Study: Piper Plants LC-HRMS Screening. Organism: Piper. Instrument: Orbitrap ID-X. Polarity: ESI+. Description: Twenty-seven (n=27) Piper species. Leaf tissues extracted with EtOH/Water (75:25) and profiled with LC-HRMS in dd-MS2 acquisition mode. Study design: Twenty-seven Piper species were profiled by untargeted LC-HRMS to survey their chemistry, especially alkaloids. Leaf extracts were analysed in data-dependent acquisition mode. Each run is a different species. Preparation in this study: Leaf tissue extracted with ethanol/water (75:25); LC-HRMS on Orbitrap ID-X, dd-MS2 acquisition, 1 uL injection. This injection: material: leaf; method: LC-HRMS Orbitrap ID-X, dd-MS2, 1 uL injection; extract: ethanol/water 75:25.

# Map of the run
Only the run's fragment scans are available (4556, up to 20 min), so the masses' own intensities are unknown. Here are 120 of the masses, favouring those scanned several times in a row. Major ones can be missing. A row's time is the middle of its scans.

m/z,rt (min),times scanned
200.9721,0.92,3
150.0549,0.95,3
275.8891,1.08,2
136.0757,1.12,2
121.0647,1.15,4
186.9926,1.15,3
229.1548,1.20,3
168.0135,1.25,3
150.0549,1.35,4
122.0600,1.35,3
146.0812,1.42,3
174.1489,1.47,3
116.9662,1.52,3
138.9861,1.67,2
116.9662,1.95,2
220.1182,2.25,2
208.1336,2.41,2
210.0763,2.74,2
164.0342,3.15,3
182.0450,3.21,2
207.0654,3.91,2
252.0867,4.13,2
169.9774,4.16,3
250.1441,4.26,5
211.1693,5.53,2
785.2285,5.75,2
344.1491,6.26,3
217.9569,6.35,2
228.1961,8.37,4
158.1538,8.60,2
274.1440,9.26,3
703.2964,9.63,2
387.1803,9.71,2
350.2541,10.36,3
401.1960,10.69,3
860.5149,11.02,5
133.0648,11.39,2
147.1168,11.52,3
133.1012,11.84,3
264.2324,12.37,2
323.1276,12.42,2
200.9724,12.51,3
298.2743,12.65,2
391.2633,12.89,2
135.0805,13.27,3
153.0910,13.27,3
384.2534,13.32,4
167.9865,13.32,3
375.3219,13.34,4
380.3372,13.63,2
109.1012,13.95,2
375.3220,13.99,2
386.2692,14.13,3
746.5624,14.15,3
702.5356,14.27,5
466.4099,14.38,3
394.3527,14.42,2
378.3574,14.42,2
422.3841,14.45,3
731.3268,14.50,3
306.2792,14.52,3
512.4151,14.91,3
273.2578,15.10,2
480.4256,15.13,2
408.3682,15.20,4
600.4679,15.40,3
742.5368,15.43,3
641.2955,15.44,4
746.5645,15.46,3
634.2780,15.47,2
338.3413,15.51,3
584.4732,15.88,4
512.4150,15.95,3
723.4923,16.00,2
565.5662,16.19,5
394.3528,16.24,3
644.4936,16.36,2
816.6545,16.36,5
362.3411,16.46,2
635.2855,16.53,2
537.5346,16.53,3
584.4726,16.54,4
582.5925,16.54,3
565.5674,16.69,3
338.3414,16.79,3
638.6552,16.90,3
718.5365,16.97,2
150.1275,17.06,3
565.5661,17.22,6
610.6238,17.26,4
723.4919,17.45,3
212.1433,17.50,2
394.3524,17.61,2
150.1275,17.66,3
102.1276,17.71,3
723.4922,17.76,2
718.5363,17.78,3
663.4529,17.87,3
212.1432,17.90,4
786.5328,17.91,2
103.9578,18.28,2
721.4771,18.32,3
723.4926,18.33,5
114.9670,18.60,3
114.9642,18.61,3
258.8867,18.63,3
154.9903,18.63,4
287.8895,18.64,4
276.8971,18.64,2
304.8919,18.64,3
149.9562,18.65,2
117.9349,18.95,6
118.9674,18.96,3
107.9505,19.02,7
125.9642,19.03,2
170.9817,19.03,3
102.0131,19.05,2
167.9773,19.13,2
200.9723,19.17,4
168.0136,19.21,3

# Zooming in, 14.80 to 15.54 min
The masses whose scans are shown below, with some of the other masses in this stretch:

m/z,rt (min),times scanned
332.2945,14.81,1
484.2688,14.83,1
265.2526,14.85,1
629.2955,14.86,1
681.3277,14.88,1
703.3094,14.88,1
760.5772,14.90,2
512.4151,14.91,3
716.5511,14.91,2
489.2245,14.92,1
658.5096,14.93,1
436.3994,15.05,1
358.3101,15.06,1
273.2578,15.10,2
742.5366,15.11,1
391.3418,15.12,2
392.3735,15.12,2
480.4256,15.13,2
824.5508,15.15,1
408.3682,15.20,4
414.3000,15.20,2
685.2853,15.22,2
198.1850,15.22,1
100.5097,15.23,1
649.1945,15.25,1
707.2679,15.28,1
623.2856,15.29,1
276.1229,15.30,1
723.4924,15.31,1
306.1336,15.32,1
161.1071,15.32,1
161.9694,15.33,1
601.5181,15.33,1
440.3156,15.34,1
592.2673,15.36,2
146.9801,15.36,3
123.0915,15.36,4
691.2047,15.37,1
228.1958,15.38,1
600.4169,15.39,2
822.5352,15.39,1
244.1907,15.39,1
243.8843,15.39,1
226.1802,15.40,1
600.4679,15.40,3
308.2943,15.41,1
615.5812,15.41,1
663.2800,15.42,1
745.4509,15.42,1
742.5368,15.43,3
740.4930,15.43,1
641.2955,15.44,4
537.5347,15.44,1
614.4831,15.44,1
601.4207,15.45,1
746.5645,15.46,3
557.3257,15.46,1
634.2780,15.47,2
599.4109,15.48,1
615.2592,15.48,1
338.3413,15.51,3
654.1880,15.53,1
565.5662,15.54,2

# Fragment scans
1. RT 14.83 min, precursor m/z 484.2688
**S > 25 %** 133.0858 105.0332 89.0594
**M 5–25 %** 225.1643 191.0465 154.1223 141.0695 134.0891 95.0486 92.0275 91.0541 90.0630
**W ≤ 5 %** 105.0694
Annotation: Likely formula C28H34O6 ([M+NH4]+, ion C28H38NO6+). A better scan would help confirm this.
Annotated peaks:
154.1223 C9H16NO+
141.0695 C11H9+
105.0694 C8H9+
105.0332 C7H5O+
95.0486 C6H7O+
91.0541 C7H7+

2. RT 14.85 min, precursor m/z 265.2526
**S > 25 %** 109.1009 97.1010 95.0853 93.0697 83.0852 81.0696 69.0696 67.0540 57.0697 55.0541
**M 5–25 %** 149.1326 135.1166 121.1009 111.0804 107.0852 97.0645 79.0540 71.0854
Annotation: FA 18:1, C18H34O2, [M+H-H2O]+ (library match).
Annotated peaks:
149.1326 C11H17+
135.1166 C10H15+
121.1009 C9H13+
111.0804 C7H11O+
109.1009 C8H13+
107.0852 C8H11+
97.1010 C7H13+
97.0645 C6H9O+
95.0853 C7H11+
93.0697 C7H9+
83.0852 C6H11+
81.0696 C6H9+
79.0540 C6H7+
71.0854 C5H11+
69.0696 C5H9+
67.0540 C5H7+
57.0697 C4H9+
55.0541 C4H7+

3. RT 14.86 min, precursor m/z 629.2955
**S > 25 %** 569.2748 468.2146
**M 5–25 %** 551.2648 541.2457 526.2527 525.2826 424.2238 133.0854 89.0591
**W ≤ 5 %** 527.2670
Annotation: Neutral losses: C2H4O2 to 569.2748. Small ions: 133.0854 C6H13O3+, 89.0591 C4H9O2+. No formula scored well. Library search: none.

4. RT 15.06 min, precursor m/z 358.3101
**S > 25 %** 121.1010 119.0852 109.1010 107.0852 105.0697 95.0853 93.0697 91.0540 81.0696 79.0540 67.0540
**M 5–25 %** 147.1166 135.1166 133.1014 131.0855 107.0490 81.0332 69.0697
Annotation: Tentative composition C24H40NO+.
Annotated peaks:
147.1166 C11H15+
135.1166 C10H15+
133.1014 C10H13+
131.0855 C10H11+
121.1010 C9H13+
119.0852 C9H11+
109.1010 C8H13+
107.0852 C8H11+
107.0490 C7H7O+
105.0697 C8H9+
95.0853 C7H11+
93.0697 C7H9+
91.0540 C7H7+
81.0696 C6H9+
81.0332 C5H5O+
79.0540 C6H7+
69.0697 C5H9+
67.0540 C5H7+

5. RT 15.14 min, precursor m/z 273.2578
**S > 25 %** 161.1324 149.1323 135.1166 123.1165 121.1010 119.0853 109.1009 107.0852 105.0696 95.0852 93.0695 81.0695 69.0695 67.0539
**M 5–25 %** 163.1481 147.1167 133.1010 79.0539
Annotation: The ion is C20H33+.
Annotated peaks:
163.1481 C12H19+
161.1324 C12H17+
149.1323 C11H17+
147.1167 C11H15+
135.1166 C10H15+
133.1010 C10H13+
123.1165 C9H15+
121.1010 C9H13+
119.0853 C9H11+
109.1009 C8H13+
107.0852 C8H11+
105.0696 C8H9+
95.0852 C7H11+
93.0695 C7H9+
81.0695 C6H9+
79.0539 C6H7+
69.0695 C5H9+
67.0539 C5H7+

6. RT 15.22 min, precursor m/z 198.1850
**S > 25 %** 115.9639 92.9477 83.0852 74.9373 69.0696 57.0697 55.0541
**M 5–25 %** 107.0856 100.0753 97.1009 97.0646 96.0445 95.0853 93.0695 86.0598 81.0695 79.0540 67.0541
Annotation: Likely Azacyclotridecan-2-one, O=C1CCCCCCCCCCCN1 (C12H23NO, [M+H]+).
Annotated peaks:
107.0856 C8H11+
100.0753 C5H10NO+ loss of C7H14
97.1009 C7H13+
97.0646 C6H9O+
95.0853 C7H11+
93.0695 C7H9+
86.0598 C4H8NO+
83.0852 C6H11+
81.0695 C6H9+
79.0540 C6H7+
69.0696 C5H9+
67.0541 C5H7+
57.0697 C4H9+
55.0541 C4H7+
Possible structures for C12H23NO [M+H]+ (probability):
Azacyclotridecan-2-one, O=C1CCCCCCCCCCCN1 (0.73)
not listed (0.27)

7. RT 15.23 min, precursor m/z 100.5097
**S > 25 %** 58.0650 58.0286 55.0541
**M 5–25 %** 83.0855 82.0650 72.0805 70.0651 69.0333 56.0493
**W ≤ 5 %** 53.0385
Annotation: No formula scored well. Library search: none.

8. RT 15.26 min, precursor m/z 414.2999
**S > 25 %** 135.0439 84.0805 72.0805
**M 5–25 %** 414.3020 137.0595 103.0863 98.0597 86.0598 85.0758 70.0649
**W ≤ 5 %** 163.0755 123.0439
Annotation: The ion is C26H40NO3+. Class: Benzodioxoles.
Annotated peaks:
414.3020 C26H40NO3+ precursor
163.0755 C10H11O2+
137.0595 C8H9O2+
135.0439 C8H7O2+
123.0439 C7H7O2+
98.0597 C5H8NO+
86.0598 C4H8NO+
84.0805 C5H10N+
72.0805 C4H10N+
70.0649 C4H8N+

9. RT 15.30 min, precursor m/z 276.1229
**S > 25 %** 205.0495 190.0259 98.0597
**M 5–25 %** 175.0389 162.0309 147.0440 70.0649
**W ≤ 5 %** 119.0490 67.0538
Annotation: Likely formula C15H17NO4 ([M+H]+, ion C15H18NO4+).
Annotated peaks:
205.0495 C11H9O4+ loss of C4H9N
190.0259 C10H6O4+•
175.0389 C10H7O3+
147.0440 C9H7O2+
119.0490 C8H7O+
98.0597 C5H8NO+
70.0649 C4H8N+
67.0538 C5H7+
Possible structures for C15H17NO4 [M+H]+ (probability):
COc1cc2c(cc1C=CC(=O)N1CCCC1)OCO2 (0.49)
COc1cc(C=CC(=O)N2CCCC2)cc2c1OCO2 (0.05)
not listed (0.46)

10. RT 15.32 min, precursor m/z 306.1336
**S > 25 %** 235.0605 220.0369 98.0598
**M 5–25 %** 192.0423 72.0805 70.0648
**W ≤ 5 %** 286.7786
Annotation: The ion is C16H20NO5+.
Annotated peaks:
235.0605 C12H11O5+ loss of C4H9N
220.0369 C11H8O5+•
98.0598 C5H8NO+
72.0805 C4H10N+
70.0648 C4H8N+

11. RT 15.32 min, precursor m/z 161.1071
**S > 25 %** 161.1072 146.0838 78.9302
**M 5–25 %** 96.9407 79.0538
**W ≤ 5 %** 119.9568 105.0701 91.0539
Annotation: Likely formula C10H12N2 ([M+H]+, ion C10H13N2+).
Annotated peaks:
161.1072 C10H13N2+ precursor
146.0838 C9H10N2+•
105.0701 C8H9+ loss of C2H4N2
91.0539 C7H7+ loss of C3H6N2
79.0538 C6H7+ loss of C4H6N2

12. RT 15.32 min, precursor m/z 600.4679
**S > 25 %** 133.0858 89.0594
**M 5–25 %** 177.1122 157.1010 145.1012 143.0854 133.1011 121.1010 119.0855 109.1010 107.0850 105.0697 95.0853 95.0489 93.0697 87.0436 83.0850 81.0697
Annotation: Polidocanol, CCCCCCCCCCCCOCCOCCOCCOCCOCCOCCOCCOCCOCCO or a close isomer (C30H62O10, [M+NH4]+).
Annotated peaks:
177.1122 C8H17O4+
157.1010 C12H13+
145.1012 C11H13+
143.0854 C11H11+
133.1011 C10H13+
133.0858 C6H13O3+
121.1010 C9H13+
119.0855 C9H11+
109.1010 C8H13+
107.0850 C8H11+
105.0697 C8H9+
95.0853 C7H11+
95.0489 C6H7O+
93.0697 C7H9+
89.0594 C4H9O2+
87.0436 C4H7O2+
83.0850 C6H11+
81.0697 C6H9+
Possible structures for C30H62O10 [M+NH4]+ (probability):
Polidocanol, CCCCCCCCCCCCOCCOCCOCCOCCOCCOCCOCCOCCOCCO (0.48)
not listed (0.52)

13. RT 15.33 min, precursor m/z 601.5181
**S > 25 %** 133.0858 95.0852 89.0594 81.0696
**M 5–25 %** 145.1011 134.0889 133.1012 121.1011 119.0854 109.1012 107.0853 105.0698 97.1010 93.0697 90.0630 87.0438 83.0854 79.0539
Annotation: Small ions: 145.1011 C11H13+, 133.1012 C10H13+, 133.0858 C6H13O3+, 121.1011 C9H13+, 119.0854 C9H11+, 109.1012 C8H13+, 107.0853 C8H11+, 105.0698 C8H9+, 97.1010 C7H13+, 95.0852 C7H11+, 93.0697 C7H9+, 89.0594 C4H9O2+, 87.0438 C4H7O2+, 83.0854 C6H11+, 81.0696 C6H9+, 79.0539 C6H7+. Often a marker: 133.0858 (polyethylene glycol unit), 89.0594 (polyethylene glycol unit); isomers are possible. No formula scored well. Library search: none.

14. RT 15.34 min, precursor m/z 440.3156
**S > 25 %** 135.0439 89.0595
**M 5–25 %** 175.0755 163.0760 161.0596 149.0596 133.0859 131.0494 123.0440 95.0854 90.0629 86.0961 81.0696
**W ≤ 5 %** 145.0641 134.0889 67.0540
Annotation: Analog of guineensine (CC(C)CNC(=O)C=CC=CCCCCCCC=Cc1ccc2c(c1)OCO2); mass difference +56.0626, +C4H8. That gives C28H41NO3 ([M+H]+). Treat the relationship as a lead only.
Annotated peaks:
175.0755 C11H11O2+
161.0596 C10H9O2+
149.0596 C9H9O2+
135.0439 C8H7O2+
131.0494 C9H7O+
123.0440 C7H7O2+
95.0854 C7H11+
86.0961 C5H12N+
81.0696 C6H9+
67.0540 C5H7+

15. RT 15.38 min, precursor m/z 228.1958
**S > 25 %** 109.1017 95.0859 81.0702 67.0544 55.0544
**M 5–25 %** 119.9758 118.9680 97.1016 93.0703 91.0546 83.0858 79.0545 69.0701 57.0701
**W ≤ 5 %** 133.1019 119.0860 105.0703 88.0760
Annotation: The ion is C13H26NO2+.
Annotated peaks:
133.1019 C10H13+
119.0860 C9H11+
109.1017 C8H13+
105.0703 C8H9+
97.1016 C7H13+
95.0859 C7H11+
93.0703 C7H9+
91.0546 C7H7+
88.0760 C4H10NO+
83.0858 C6H11+
81.0702 C6H9+
79.0545 C6H7+
69.0701 C5H9+
67.0544 C5H7+
57.0701 C4H9+
55.0544 C4H7+

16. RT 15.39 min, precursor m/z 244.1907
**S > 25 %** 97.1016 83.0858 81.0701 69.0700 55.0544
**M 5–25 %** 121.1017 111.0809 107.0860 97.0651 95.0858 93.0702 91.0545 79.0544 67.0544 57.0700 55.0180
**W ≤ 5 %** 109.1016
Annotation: The ion is C13H26NO3+.
Annotated peaks:
121.1017 C9H13+
111.0809 C7H11O+
109.1016 C8H13+
107.0860 C8H11+
97.1016 C7H13+
97.0651 C6H9O+
95.0858 C7H11+
93.0702 C7H9+
91.0545 C7H7+
83.0858 C6H11+
81.0701 C6H9+
79.0544 C6H7+
69.0700 C5H9+
67.0544 C5H7+
57.0700 C4H9+
55.0544 C4H7+
55.0180 C3H3O+

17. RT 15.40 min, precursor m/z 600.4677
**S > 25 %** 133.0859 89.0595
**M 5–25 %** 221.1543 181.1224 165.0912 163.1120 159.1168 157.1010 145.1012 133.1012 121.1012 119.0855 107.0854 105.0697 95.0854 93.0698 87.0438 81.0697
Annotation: [M+NH4]+ of C30H62O10; probably Polidocanol, CCCCCCCCCCCCOCCOCCOCCOCCOCCOCCOCCOCCOCCO or a near isomer. A better scan would help confirm this.
Annotated peaks:
181.1224 C11H17O2+
165.0912 C10H13O2+
163.1120 C11H15O+
159.1168 C12H15+
157.1010 C12H13+
145.1012 C11H13+
133.1012 C10H13+
133.0859 C6H13O3+
121.1012 C9H13+
119.0855 C9H11+
107.0854 C8H11+
105.0697 C8H9+
95.0854 C7H11+
93.0698 C7H9+
89.0595 C4H9O2+
87.0438 C4H7O2+
81.0697 C6H9+
Possible structures for C30H62O10 [M+NH4]+ (probability):
Polidocanol, CCCCCCCCCCCCOCCOCCOCCOCCOCCOCCOCCOCCOCCO (0.43)
not listed (0.57)

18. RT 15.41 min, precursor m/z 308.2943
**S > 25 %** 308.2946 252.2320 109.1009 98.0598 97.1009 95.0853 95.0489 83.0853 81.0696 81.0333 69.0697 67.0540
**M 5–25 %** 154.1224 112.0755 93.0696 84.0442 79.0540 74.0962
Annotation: The ion is C20H38NO+.
Annotated peaks:
308.2946 C20H38NO+ precursor
252.2320 C16H30NO+ loss of C4H8
154.1224 C9H16NO+
112.0755 C6H10NO+
109.1009 C8H13+
98.0598 C5H8NO+
97.1009 C7H13+
95.0853 C7H11+
95.0489 C6H7O+
93.0696 C7H9+
84.0442 C4H6NO+
83.0853 C6H11+
81.0696 C6H9+
81.0333 C5H5O+
79.0540 C6H7+
74.0962 C4H12N+
69.0697 C5H9+
67.0540 C5H7+

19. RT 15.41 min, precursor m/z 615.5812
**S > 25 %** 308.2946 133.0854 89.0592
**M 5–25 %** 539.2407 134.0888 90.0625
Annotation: Tentatively the lipid FA 16:2 amide of isobutylamine (C20H37NO, [2M+H]+). This ion alone may not settle the call.
Annotated peaks:
308.2946 C20H38NO+

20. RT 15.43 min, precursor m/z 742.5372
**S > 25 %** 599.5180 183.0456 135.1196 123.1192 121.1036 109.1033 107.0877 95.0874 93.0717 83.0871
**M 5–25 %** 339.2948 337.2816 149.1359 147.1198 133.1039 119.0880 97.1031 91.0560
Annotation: The ion is C41H77NO8P+. Much of the strong signal is not assigned to this ion.

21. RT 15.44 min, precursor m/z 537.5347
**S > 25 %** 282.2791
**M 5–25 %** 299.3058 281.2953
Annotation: [M+H]+ of C34H68N2O2; probably N-[2-(hexadecanoylamino)ethyl]hexadecanamide, CCCCCCCCCCCCCCCC(=O)NCCNC(=O)CCCCCCCCCCCCCCC or a near isomer.
Annotated peaks:
299.3058 C18H39N2O+
282.2791 C18H36NO+
281.2953 C18H37N2+

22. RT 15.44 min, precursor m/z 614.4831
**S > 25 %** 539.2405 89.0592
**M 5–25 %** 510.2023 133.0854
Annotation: Tentative composition C31H68NO10+. A better scan would help confirm this. Much of the strong signal is not assigned to this ion.

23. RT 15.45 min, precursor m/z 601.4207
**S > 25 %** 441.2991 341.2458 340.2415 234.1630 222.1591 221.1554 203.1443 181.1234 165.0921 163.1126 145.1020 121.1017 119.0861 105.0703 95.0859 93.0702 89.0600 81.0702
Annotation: Small ions: 105.0703 C8H9+, 95.0859 C7H11+, 93.0702 C7H9+, 89.0600 C4H9O2+, 81.0702 C6H9+. Often a marker: 89.0600 (polyethylene glycol unit); isomers are possible. No formula scored well. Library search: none.

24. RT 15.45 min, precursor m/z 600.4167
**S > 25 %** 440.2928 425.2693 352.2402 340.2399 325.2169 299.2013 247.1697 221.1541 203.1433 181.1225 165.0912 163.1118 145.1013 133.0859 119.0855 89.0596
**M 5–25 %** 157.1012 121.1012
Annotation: Small ions: 165.0912 C10H13O2+, 163.1118 C11H15O+, 157.1012 C12H13+, 145.1013 C11H13+, 133.0859 C6H13O3+, 121.1012 C9H13+, 119.0855 C9H11+, 89.0596 C4H9O2+. Often a marker: 133.0859 (polyethylene glycol unit), 89.0596 (polyethylene glycol unit); isomers are possible. No formula scored well. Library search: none.

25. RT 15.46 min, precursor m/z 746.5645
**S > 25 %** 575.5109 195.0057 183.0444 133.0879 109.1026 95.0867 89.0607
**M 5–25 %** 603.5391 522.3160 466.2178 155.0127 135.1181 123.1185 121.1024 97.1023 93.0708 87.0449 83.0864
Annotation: Tentative composition C37H80NO13+. A better scan would help confirm this.

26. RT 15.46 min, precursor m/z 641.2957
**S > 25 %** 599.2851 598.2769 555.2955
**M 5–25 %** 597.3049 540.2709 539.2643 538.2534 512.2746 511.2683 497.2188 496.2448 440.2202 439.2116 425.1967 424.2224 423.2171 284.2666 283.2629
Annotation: Neutral losses: C2H2O to 599.2851, C3H2O3 to 555.2955. No formula scored well. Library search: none.

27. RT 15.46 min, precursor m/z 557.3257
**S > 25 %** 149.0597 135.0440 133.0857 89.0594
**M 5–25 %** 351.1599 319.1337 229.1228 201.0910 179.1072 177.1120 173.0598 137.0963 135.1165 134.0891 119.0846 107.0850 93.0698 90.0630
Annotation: Small ions: 137.0963 C9H13O+, 135.1165 C10H15+, 133.0857 C6H13O3+, 119.0846 C9H11+, 107.0850 C8H11+, 93.0698 C7H9+, 89.0594 C4H9O2+. Often a marker: 133.0857 (polyethylene glycol unit), 89.0594 (polyethylene glycol unit); isomers are possible. No formula scored well. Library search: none.

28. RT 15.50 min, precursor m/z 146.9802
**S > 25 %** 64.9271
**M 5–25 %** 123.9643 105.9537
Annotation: Likely inorganic or metal-containing ion. A better scan would help confirm this.

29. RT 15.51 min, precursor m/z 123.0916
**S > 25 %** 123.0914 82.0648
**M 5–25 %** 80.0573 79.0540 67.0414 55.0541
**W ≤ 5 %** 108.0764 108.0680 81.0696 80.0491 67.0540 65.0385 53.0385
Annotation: [M+H]+ of C7H10N2. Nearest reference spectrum 2,3,5-Trimethylpyrazine, Cc1cnc(C)c(C)n1; the fit is partial, so an isomer is as likely.
Annotated peaks:
123.0914 C7H11N2+ precursor
82.0648 C5H8N+ loss of C2H3N
80.0491 C5H6N+ loss of C2H5N
55.0541 C4H7+ loss of C3H4N2
53.0385 C4H5+ loss of C3H6N2

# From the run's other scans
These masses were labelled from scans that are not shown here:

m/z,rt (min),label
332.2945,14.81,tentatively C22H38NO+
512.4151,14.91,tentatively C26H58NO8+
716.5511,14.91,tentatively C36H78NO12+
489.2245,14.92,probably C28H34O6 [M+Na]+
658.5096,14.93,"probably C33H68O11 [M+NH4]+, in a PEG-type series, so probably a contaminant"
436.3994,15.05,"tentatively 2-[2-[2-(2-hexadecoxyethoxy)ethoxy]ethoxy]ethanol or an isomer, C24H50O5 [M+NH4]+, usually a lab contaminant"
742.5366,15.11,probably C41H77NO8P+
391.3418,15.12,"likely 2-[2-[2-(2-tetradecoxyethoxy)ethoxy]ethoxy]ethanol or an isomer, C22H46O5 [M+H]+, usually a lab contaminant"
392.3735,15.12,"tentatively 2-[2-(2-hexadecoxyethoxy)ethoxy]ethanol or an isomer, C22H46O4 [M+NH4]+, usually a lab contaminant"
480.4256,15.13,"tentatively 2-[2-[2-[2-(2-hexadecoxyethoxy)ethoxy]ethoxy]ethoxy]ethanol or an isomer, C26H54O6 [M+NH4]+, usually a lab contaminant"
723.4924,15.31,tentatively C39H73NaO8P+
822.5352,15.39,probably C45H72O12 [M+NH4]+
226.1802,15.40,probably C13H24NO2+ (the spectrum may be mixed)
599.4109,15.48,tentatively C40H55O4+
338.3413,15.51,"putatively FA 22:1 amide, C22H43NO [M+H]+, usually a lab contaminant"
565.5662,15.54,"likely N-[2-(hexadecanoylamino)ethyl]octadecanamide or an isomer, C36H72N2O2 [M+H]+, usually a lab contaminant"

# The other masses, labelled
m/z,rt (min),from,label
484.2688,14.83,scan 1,probably C28H34O6 [M+NH4]+
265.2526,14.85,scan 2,"putatively FA 18:1, C18H34O2 [M+H-H2O]+"
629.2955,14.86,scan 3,unassigned
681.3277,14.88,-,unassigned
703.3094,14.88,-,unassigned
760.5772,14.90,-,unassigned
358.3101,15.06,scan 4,tentatively C24H40NO+
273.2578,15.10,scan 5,C20H33+
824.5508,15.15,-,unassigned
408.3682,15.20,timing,"probably [M+NH4]+ of the molecule that gives 391.3418 (C22H46O5), usually a lab contaminant"
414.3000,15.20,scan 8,C26H40NO3+
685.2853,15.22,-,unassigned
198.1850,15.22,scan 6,"likely Azacyclotridecan-2-one, C12H23NO [M+H]+, usually a lab contaminant"
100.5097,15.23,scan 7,unassigned
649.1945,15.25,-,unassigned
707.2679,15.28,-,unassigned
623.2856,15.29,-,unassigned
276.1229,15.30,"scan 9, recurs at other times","probably C15H17NO4 [M+H]+ (perhaps background, or a peak's tail)"
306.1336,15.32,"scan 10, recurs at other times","C16H20NO5+ (perhaps background, or a peak's tail)"
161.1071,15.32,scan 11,probably C10H12N2 [M+H]+
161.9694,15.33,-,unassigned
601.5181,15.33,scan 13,unassigned
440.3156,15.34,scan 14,probably C28H41NO3 [M+H]+
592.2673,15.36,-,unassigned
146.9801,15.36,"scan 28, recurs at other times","probably an inorganic or metal-containing ion (perhaps background, or a peak's tail)"
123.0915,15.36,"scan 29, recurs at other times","tentatively 2,3,5-Trimethylpyrazine or an isomer, C7H10N2 [M+H]+ (perhaps background, or a peak's tail)"
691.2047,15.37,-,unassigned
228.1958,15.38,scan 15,C13H26NO2+
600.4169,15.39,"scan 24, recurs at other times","unassigned (perhaps background, or a peak's tail)"
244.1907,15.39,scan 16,C13H26NO3+
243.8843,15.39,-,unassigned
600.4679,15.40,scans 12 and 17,"Polidocanol or an isomer, C30H62O10 [M+NH4]+, usually a lab contaminant"
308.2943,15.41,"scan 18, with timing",probably [M+H]+ of the molecule that gives 615.5812 (tentatively FA 16:2 amide of isobutylamine)
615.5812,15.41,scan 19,"tentatively FA 16:2 amide of isobutylamine, C20H37NO [2M+H]+"
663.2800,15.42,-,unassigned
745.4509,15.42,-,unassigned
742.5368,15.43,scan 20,probably C41H77NO8P+ (the spectrum may be mixed)
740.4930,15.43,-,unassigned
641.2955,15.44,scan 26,unassigned
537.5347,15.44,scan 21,"likely N-[2-(hexadecanoylamino)ethyl]hexadecanamide or an isomer, C34H68N2O2 [M+H]+, usually a lab contaminant"
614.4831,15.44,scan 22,"tentatively C31H68NO10+ (the spectrum may be mixed), in a PEG-type series, so probably a contaminant"
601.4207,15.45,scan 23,unassigned
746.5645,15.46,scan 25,tentatively C37H80NO13+
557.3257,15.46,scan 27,unassigned
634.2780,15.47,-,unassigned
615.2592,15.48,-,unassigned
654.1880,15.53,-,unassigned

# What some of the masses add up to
- At 15.12 min, 2 masses probably come from one molecule, likely 2-[2-[2-(2-tetradecoxyethoxy)ethoxy]ethoxy]ethanol or an isomer (C22H46O5), usually a lab contaminant: 391.3418 [M+H]+ and 408.3682 [M+NH4]+.
- At 15.41 min, 2 masses probably come from one molecule, tentatively FA 16:2 amide of isobutylamine (C20H37NO): 615.5812 [2M+H]+ and 308.2943 [M+H]+.